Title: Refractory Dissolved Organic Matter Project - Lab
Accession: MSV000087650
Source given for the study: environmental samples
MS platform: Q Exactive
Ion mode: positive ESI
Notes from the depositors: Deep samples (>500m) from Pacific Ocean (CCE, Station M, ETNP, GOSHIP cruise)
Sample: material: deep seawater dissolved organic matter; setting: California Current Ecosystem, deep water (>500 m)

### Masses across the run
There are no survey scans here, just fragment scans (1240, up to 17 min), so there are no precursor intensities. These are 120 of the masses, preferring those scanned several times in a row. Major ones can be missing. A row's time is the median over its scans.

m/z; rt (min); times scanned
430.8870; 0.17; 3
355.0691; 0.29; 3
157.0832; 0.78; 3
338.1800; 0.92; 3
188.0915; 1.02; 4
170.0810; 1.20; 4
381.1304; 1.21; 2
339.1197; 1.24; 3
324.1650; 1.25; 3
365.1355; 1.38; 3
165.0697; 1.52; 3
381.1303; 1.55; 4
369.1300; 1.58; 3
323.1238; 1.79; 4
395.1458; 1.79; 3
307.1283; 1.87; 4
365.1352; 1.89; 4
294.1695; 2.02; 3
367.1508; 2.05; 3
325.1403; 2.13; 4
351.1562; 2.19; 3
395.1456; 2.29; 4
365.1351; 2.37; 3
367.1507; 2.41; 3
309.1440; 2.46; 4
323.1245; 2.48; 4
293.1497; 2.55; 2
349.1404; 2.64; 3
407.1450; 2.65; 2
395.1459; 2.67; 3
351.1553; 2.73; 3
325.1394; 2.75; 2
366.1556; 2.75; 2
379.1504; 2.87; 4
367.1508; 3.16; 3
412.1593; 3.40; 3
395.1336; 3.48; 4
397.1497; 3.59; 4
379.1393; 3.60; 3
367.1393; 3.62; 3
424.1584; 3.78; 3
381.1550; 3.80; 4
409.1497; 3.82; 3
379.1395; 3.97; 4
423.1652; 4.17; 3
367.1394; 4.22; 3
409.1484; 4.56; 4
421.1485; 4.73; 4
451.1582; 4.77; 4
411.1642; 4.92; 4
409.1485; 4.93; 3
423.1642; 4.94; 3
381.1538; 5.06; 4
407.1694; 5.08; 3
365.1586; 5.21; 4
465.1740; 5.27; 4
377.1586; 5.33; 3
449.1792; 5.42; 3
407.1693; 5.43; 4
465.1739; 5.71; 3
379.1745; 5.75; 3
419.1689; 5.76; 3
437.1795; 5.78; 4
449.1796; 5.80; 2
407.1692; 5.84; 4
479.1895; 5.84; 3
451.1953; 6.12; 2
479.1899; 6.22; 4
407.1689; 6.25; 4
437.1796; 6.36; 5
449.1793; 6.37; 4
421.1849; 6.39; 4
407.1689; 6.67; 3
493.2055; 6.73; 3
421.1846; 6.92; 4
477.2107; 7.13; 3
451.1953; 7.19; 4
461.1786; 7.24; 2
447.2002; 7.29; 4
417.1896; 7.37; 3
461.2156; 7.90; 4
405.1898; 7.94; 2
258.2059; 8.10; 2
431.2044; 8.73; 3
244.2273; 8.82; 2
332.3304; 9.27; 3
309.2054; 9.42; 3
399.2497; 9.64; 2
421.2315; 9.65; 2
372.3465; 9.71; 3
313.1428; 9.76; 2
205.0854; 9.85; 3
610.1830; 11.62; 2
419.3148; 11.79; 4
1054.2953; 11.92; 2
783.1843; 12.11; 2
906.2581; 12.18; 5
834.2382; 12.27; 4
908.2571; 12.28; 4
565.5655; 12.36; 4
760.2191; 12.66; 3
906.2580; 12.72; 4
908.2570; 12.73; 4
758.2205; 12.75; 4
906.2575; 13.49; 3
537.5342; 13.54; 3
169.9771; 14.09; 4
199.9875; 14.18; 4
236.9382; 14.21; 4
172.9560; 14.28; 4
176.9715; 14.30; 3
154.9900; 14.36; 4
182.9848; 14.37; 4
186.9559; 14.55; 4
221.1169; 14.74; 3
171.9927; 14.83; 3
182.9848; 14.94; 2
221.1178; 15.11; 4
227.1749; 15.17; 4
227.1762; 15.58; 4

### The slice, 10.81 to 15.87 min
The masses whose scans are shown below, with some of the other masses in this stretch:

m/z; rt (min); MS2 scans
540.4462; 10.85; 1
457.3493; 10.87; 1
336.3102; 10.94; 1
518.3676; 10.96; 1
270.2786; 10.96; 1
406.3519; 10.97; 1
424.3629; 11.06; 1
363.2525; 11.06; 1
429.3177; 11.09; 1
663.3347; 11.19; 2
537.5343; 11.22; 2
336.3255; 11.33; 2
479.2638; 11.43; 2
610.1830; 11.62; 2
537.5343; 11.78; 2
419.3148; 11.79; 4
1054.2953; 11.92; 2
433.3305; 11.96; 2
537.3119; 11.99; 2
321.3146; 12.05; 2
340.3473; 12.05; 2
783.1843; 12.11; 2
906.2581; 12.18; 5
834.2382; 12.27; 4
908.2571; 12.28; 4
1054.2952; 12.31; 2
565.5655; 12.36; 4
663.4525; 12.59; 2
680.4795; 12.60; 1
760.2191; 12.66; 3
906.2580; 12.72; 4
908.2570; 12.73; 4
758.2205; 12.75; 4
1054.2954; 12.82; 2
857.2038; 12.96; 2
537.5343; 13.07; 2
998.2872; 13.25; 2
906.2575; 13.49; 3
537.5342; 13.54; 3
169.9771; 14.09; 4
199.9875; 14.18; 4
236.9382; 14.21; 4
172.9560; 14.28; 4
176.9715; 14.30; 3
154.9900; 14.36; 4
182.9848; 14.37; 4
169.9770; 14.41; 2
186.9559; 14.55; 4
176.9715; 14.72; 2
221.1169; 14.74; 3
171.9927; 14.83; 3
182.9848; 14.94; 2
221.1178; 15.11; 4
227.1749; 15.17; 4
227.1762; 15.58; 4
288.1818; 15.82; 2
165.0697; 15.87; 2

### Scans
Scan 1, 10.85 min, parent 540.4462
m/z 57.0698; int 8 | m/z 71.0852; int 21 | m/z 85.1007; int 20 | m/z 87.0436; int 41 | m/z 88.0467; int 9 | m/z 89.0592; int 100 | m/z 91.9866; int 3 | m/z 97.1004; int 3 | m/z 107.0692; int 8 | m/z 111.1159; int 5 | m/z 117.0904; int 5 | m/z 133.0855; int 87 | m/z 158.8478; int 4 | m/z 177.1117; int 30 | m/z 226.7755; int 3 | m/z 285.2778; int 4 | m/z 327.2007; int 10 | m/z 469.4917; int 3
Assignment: [M+NH4]+ of C28H58O8; a weak lead is CCCCCCCCCCCCCCOCCOCCOCCOCCOCCOCCOCCO or something close to it. (p = 0.57).
Assigned peaks:
  57.0698 C4H9+
  71.0852 C5H11+
  85.1007 C6H13+
  87.0436 C4H7O2+
  107.0692 C4H11O3+
  111.1159 C8H15+
  117.0904 C6H13O2+
  327.2007 C14H31O8+

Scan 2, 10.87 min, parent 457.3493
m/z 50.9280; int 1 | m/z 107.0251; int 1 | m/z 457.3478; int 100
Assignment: Composition C24H50NaO6+; not identified further. Another ion of the same compound would help confirm this.

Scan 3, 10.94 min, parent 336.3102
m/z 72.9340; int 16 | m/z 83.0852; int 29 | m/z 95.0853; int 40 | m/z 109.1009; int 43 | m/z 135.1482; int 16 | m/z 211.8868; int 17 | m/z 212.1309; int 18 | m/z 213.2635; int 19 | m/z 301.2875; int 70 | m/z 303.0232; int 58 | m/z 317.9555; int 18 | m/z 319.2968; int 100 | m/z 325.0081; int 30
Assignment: Composition C18H42NO4+; not identified further. Another ion of the same compound would help confirm this.

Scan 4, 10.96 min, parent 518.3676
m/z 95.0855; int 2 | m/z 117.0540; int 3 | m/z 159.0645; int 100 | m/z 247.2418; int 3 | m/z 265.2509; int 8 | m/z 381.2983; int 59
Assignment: C27H52NO8+; most likely C27H48O8 as [M+NH4]+. No structure assigned. (p = 1.00).
Chance of each structure for C27H48O8 [M+NH4]+:
  2,3-diacetyloxypropyl 12-acetyloxyoctadecanoate, CCCCCCC(CCCCCCCCCCC(=O)OCC(COC(C)=O)OC(C)=O)OC(C)=O 0.45
  1,3-diacetyloxypropan-2-yl 12-acetyloxyoctadecanoate, CCCCCCC(CCCCCCCCCCC(=O)OC(COC(C)=O)COC(C)=O)OC(C)=O 0.07
  CCCCCCCC(CCCCCCCCCC(=O)OCC(COC(C)=O)OC(C)=O)OC(C)=O 0.06
  2,3-diacetyloxypropyl 9-acetyloxyoctadecanoate, CCCCCCCCCC(CCCCCCCC(=O)OCC(COC(C)=O)OC(C)=O)OC(C)=O 0.04
  1,3-diacetyloxypropan-2-yl 10-acetyloxyoctadecanoate, CCCCCCCCC(CCCCCCCCC(=O)OC(COC(C)=O)COC(C)=O)OC(C)=O 0.03
  something else 0.35
Assigned peaks:
  159.0645 C7H11O4+
  265.2509 C18H33O+
  381.2983 C23H41O4+

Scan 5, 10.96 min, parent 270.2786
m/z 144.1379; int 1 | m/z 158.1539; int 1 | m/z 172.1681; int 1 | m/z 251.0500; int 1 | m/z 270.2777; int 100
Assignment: C17H36NO+; most likely C17H35NO as [M+H]+. No structure assigned. (p = 0.92).
Chance of each structure for C17H35NO [M+H]+:
  N-dodecylpentanamide, CCCCCCCCCCCCNC(=O)CCCC 0.14
  something else 0.86
Assigned peaks:
  144.1379 C8H18NO+
  158.1539 C9H20NO+
  172.1681 C10H22NO+
  270.2777 precursor

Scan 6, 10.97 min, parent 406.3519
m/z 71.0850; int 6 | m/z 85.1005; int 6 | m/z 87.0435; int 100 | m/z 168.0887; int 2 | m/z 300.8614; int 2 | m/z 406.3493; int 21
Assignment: C22H48NO5+; most likely C22H44O5 as [M+NH4]+. No structure assigned. (p = 0.96).
Chance of each structure for C22H44O5 [M+NH4]+:
  CCCCCCCCCCCCCCOCCOCCOCCOC(C)=O (in silico) 0.23
  something else 0.77
Assigned peaks:
  71.0850 C5H11+
  85.1005 C6H13+
  87.0435 C4H7O2+
  406.3493 precursor

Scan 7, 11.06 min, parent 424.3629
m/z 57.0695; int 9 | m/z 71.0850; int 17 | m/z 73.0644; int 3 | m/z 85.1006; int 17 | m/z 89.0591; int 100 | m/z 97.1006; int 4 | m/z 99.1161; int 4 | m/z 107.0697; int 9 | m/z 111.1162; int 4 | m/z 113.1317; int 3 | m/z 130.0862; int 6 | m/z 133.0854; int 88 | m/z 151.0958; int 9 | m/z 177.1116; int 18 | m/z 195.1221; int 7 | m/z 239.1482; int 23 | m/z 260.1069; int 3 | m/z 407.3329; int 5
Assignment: [M+NH4]+ of C22H46O6; a weak lead is Laureth-5, CCCCCCCCCCCCOCCOCCOCCOCCOCCO or something close to it. (p = 0.58).
Assigned peaks:
  57.0695 C4H9+
  71.0850 C5H11+
  85.1006 C6H13+
  97.1006 C7H13+
  107.0697 C4H11O3+
  151.0958 C6H15O4+
  195.1221 C8H19O5+
  239.1482 C10H23O6+

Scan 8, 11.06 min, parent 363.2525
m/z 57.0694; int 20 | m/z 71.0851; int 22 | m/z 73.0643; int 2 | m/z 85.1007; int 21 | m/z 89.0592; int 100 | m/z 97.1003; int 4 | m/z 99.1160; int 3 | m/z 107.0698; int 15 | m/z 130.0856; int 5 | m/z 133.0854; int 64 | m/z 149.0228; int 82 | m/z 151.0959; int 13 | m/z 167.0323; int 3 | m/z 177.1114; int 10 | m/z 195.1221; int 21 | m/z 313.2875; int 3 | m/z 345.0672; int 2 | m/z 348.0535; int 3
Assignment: Composition C22H35O4+; not identified further. (p = 0.97). Likely class: Benzene and substituted derivatives. This scan alone may not settle the call.
Chance of each structure for C22H34O4 [M+H]+:
  Diheptyl phthalate, CCCCCCCOC(=O)c1ccccc1C(=O)OCCCCCCC 0.23
  Diisoheptyl phthalate, CC(C)CCCCOC(=O)c1ccccc1C(=O)OCCCCC(C)C 0.09
  something else 0.68
Assigned peaks:
  57.0694 C4H9+
  71.0851 C5H11+
  85.1007 C6H13+
  107.0698 C4H11O3+
  149.0228 C8H5O3+
  151.0959 C6H15O4+

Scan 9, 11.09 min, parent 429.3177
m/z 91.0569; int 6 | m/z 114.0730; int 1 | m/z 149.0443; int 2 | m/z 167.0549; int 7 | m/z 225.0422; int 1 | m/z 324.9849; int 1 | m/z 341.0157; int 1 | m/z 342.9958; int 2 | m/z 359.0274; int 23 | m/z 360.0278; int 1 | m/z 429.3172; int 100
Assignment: Comes out with scan 7, and the two masses fit one molecule, C22H46O6, as [M+NH4]+ there and [M+Na]+ here. So this ion is probably C22H46NaO6+.

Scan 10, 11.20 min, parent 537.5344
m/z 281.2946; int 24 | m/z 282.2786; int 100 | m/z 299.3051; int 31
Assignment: [M+H]+ of C34H68N2O2; probably N-[2-(hexadecanoylamino)ethyl]hexadecanamide, CCCCCCCCCCCCCCCC(=O)NCCNC(=O)CCCCCCCCCCCCCCC or a near isomer. (p = 0.73).
Assigned peaks:
  281.2946 C18H37N2+
  282.2786 C18H36NO+
  299.3051 C18H39N2O+

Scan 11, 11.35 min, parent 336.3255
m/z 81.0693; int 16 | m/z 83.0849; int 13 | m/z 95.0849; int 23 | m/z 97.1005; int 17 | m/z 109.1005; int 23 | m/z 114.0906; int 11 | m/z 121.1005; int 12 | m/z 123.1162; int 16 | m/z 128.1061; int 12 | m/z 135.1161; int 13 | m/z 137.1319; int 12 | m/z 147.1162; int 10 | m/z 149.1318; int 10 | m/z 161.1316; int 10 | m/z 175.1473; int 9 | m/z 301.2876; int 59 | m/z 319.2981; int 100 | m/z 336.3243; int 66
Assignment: Composition C22H42NO+; not identified further. (p = 0.99).
Assigned peaks:
  81.0693 C6H9+
  83.0849 C6H11+
  95.0849 C7H11+
  97.1005 C7H13+
  109.1005 C8H13+
  114.0906 C6H12NO+
  121.1005 C9H13+
  123.1162 C9H15+
  128.1061 C7H14NO+
  135.1161 C10H15+
  137.1319 C10H17+
  147.1162 C11H15+
  149.1318 C11H17+
  161.1316 C12H17+
  175.1473 C13H19+
  301.2876 C22H37+
  319.2981 C22H39O+
  336.3243 precursor

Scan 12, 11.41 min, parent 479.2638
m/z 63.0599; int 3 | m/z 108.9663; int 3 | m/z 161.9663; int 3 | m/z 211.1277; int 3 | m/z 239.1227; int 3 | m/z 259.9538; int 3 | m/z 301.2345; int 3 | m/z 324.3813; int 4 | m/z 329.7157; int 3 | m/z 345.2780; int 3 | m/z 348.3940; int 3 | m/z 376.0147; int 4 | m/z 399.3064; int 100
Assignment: [M+Na]+ of C21H44O8S; probably CCCCCCCCCCCCCOCCOCCOCCOCCOS(=O)(=O)O or a near isomer. (p = 0.70).
Assigned peaks:
  399.3064 C21H44NaO5+

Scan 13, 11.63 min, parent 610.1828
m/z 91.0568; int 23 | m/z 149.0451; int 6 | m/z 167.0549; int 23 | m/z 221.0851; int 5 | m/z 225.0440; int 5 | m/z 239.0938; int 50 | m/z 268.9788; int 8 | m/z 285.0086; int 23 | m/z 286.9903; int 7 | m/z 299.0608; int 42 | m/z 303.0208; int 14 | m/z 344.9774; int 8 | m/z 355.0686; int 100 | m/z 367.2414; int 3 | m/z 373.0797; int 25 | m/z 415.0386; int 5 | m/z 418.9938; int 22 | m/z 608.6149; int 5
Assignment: Likely siloxane background ion. (p = 0.95)

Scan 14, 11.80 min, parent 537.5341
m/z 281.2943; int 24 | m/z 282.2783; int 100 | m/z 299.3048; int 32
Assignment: [M+H]+ of C34H68N2O2; probably N-[2-(hexadecanoylamino)ethyl]hexadecanamide, CCCCCCCCCCCCCCCC(=O)NCCNC(=O)CCCCCCCCCCCCCCC or a near isomer. (p = 0.73).
Assigned peaks:
  281.2943 C18H37N2+
  282.2783 C18H36NO+
  299.3048 C18H39N2O+

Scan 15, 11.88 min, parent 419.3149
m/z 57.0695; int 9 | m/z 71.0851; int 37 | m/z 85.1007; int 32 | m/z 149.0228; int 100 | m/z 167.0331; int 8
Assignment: Candidate ion formulas, none certain: C26H43O4+ 0.83. Top candidate: [M+H]+ of C26H42O4. Under C26H43O4+: assigned product ions: 167.0331 C8H7O4+, 149.0228 C8H5O3+, 85.1007 C6H13+, 71.0851 C5H11+, 57.0695 C4H9+. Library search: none.

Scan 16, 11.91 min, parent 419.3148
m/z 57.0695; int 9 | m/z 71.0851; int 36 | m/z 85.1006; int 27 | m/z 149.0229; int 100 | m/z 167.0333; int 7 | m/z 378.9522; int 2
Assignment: Candidate ion formulas, none certain: C26H43O4+ 0.89. Top candidate: [M+H]+ of C26H42O4. Under C26H43O4+: assigned product ions: 167.0333 C8H7O4+, 149.0229 C8H5O3+, 85.1006 C6H13+, 71.0851 C5H11+, 57.0695 C4H9+. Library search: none.

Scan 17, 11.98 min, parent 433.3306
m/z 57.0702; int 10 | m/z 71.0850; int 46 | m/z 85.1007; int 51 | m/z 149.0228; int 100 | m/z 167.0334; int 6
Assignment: C27H45O4+; most likely C27H44O4 as [M+H]+. No structure assigned. (p = 0.91). Likely class: Benzene and substituted derivatives.
Chance of each structure for C27H44O4 [M+H]+:
  CC(C)CCCCCCCOC(=O)c1ccccc1C(=O)OCCCCCCC(C)C 0.14
  2-O-decyl 1-O-nonyl benzene-1,2-dicarboxylate, CCCCCCCCCCOC(=O)c1ccccc1C(=O)OCCCCCCCCC 0.09
  something else 0.77
Assigned peaks:
  57.0702 C4H9+
  71.0850 C5H11+
  85.1007 C6H13+
  149.0228 C8H5O3+
  167.0334 C8H7O4+

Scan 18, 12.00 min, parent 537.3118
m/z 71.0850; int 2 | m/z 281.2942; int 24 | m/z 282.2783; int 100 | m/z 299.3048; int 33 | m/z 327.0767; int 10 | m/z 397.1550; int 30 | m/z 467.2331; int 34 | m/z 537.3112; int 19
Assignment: Tentative composition C33H46O4P+. Much of the strong signal is not assigned to this ion.

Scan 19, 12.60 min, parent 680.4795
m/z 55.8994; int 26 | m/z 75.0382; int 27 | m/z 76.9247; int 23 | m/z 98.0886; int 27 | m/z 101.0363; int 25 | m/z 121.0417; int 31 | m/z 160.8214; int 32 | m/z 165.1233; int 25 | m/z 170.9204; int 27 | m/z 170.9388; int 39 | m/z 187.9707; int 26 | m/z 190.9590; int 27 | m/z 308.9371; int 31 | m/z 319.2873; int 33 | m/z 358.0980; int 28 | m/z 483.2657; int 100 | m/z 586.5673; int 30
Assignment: Tentative composition C42H67NO4P+. Another ion of the same compound would help confirm this.

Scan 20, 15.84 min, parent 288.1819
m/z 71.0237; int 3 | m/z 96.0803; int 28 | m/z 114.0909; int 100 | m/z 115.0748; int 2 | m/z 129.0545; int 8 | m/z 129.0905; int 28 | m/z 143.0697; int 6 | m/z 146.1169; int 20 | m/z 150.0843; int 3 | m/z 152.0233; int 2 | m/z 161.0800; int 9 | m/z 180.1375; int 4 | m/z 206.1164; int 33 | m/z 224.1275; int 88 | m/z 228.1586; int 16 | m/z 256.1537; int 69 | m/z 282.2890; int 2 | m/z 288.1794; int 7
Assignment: Small ions: 146.1169 C7H16NO2+, 143.0697 C7H11O3+, 129.0905 C7H13O2+, 129.0545 C6H9O3+, 114.0909 C6H12NO+, 96.0803 C6H10N+. No confident formula. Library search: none.

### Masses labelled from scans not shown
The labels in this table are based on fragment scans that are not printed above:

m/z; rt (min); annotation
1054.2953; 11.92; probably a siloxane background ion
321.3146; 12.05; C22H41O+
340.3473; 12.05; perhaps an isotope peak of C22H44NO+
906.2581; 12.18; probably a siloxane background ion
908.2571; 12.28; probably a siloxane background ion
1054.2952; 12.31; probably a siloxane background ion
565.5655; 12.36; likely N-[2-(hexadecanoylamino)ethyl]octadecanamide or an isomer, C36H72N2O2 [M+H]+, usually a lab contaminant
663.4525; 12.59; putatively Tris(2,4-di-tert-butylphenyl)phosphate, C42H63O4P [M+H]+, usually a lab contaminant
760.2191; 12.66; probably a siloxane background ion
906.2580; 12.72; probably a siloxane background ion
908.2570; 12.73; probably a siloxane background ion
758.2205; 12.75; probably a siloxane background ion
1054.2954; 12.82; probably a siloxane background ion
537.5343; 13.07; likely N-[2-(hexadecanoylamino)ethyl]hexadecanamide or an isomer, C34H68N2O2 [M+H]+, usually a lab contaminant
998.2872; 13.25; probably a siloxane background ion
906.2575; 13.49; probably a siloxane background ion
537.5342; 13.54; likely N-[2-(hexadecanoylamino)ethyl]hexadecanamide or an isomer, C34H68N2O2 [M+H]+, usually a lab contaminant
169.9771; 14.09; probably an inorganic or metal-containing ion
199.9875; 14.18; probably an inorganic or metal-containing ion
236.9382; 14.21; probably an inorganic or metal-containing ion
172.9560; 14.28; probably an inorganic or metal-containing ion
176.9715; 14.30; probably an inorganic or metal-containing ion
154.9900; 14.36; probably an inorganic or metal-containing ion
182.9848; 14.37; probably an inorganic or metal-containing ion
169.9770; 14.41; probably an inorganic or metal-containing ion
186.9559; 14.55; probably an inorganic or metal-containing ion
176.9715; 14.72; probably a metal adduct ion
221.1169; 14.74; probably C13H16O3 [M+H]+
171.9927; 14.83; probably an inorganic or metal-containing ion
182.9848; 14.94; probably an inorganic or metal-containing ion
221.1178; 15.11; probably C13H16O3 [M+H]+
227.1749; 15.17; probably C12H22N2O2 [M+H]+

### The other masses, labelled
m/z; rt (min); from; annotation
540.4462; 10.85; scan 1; tentatively CCCCCCCCCCCCCCOCCOCCOCCOCCOCCOCCOCCO or an isomer, C28H58O8 [M+NH4]+, usually a lab contaminant
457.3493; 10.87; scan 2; probably C24H50NaO6+
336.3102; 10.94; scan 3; probably C18H42NO4+
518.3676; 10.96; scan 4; probably C27H48O8 [M+NH4]+
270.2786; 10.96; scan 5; probably C17H35NO [M+H]+
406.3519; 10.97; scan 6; probably C22H44O5 [M+NH4]+
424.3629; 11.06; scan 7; tentatively Laureth-5 or an isomer, C22H46O6 [M+NH4]+, usually a lab contaminant
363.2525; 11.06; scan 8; probably C22H35O4+
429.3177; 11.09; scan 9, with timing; probably [M+Na]+ of the molecule that gives 424.3629 (tentatively Laureth-5 or an isomer), usually a lab contaminant
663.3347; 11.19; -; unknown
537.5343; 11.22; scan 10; likely N-[2-(hexadecanoylamino)ethyl]hexadecanamide or an isomer, C34H68N2O2 [M+H]+, usually a lab contaminant
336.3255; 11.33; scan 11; C22H42NO+
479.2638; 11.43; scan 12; likely CCCCCCCCCCCCCOCCOCCOCCOCCOS(=O)(=O)O or an isomer, C21H44O8S [M+Na]+, usually a lab contaminant
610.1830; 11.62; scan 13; probably a siloxane background ion
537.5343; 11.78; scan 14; likely N-[2-(hexadecanoylamino)ethyl]hexadecanamide or an isomer, C34H68N2O2 [M+H]+, usually a lab contaminant
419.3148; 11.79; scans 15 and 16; unknown
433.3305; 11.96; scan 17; probably C27H44O4 [M+H]+
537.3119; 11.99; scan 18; tentatively C33H46O4P+ (the spectrum may be mixed)
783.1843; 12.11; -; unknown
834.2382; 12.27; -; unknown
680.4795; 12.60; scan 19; tentatively C42H67NO4P+
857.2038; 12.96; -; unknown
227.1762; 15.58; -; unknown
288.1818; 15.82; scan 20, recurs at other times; unknown (perhaps background, or a peak's tail)
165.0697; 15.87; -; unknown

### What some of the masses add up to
- At 11.06 min, 2 masses probably come from one molecule, tentatively Laureth-5 or an isomer (C22H46O6), usually a lab contaminant: 424.3629 [M+NH4]+ and 429.3177 [M+Na]+.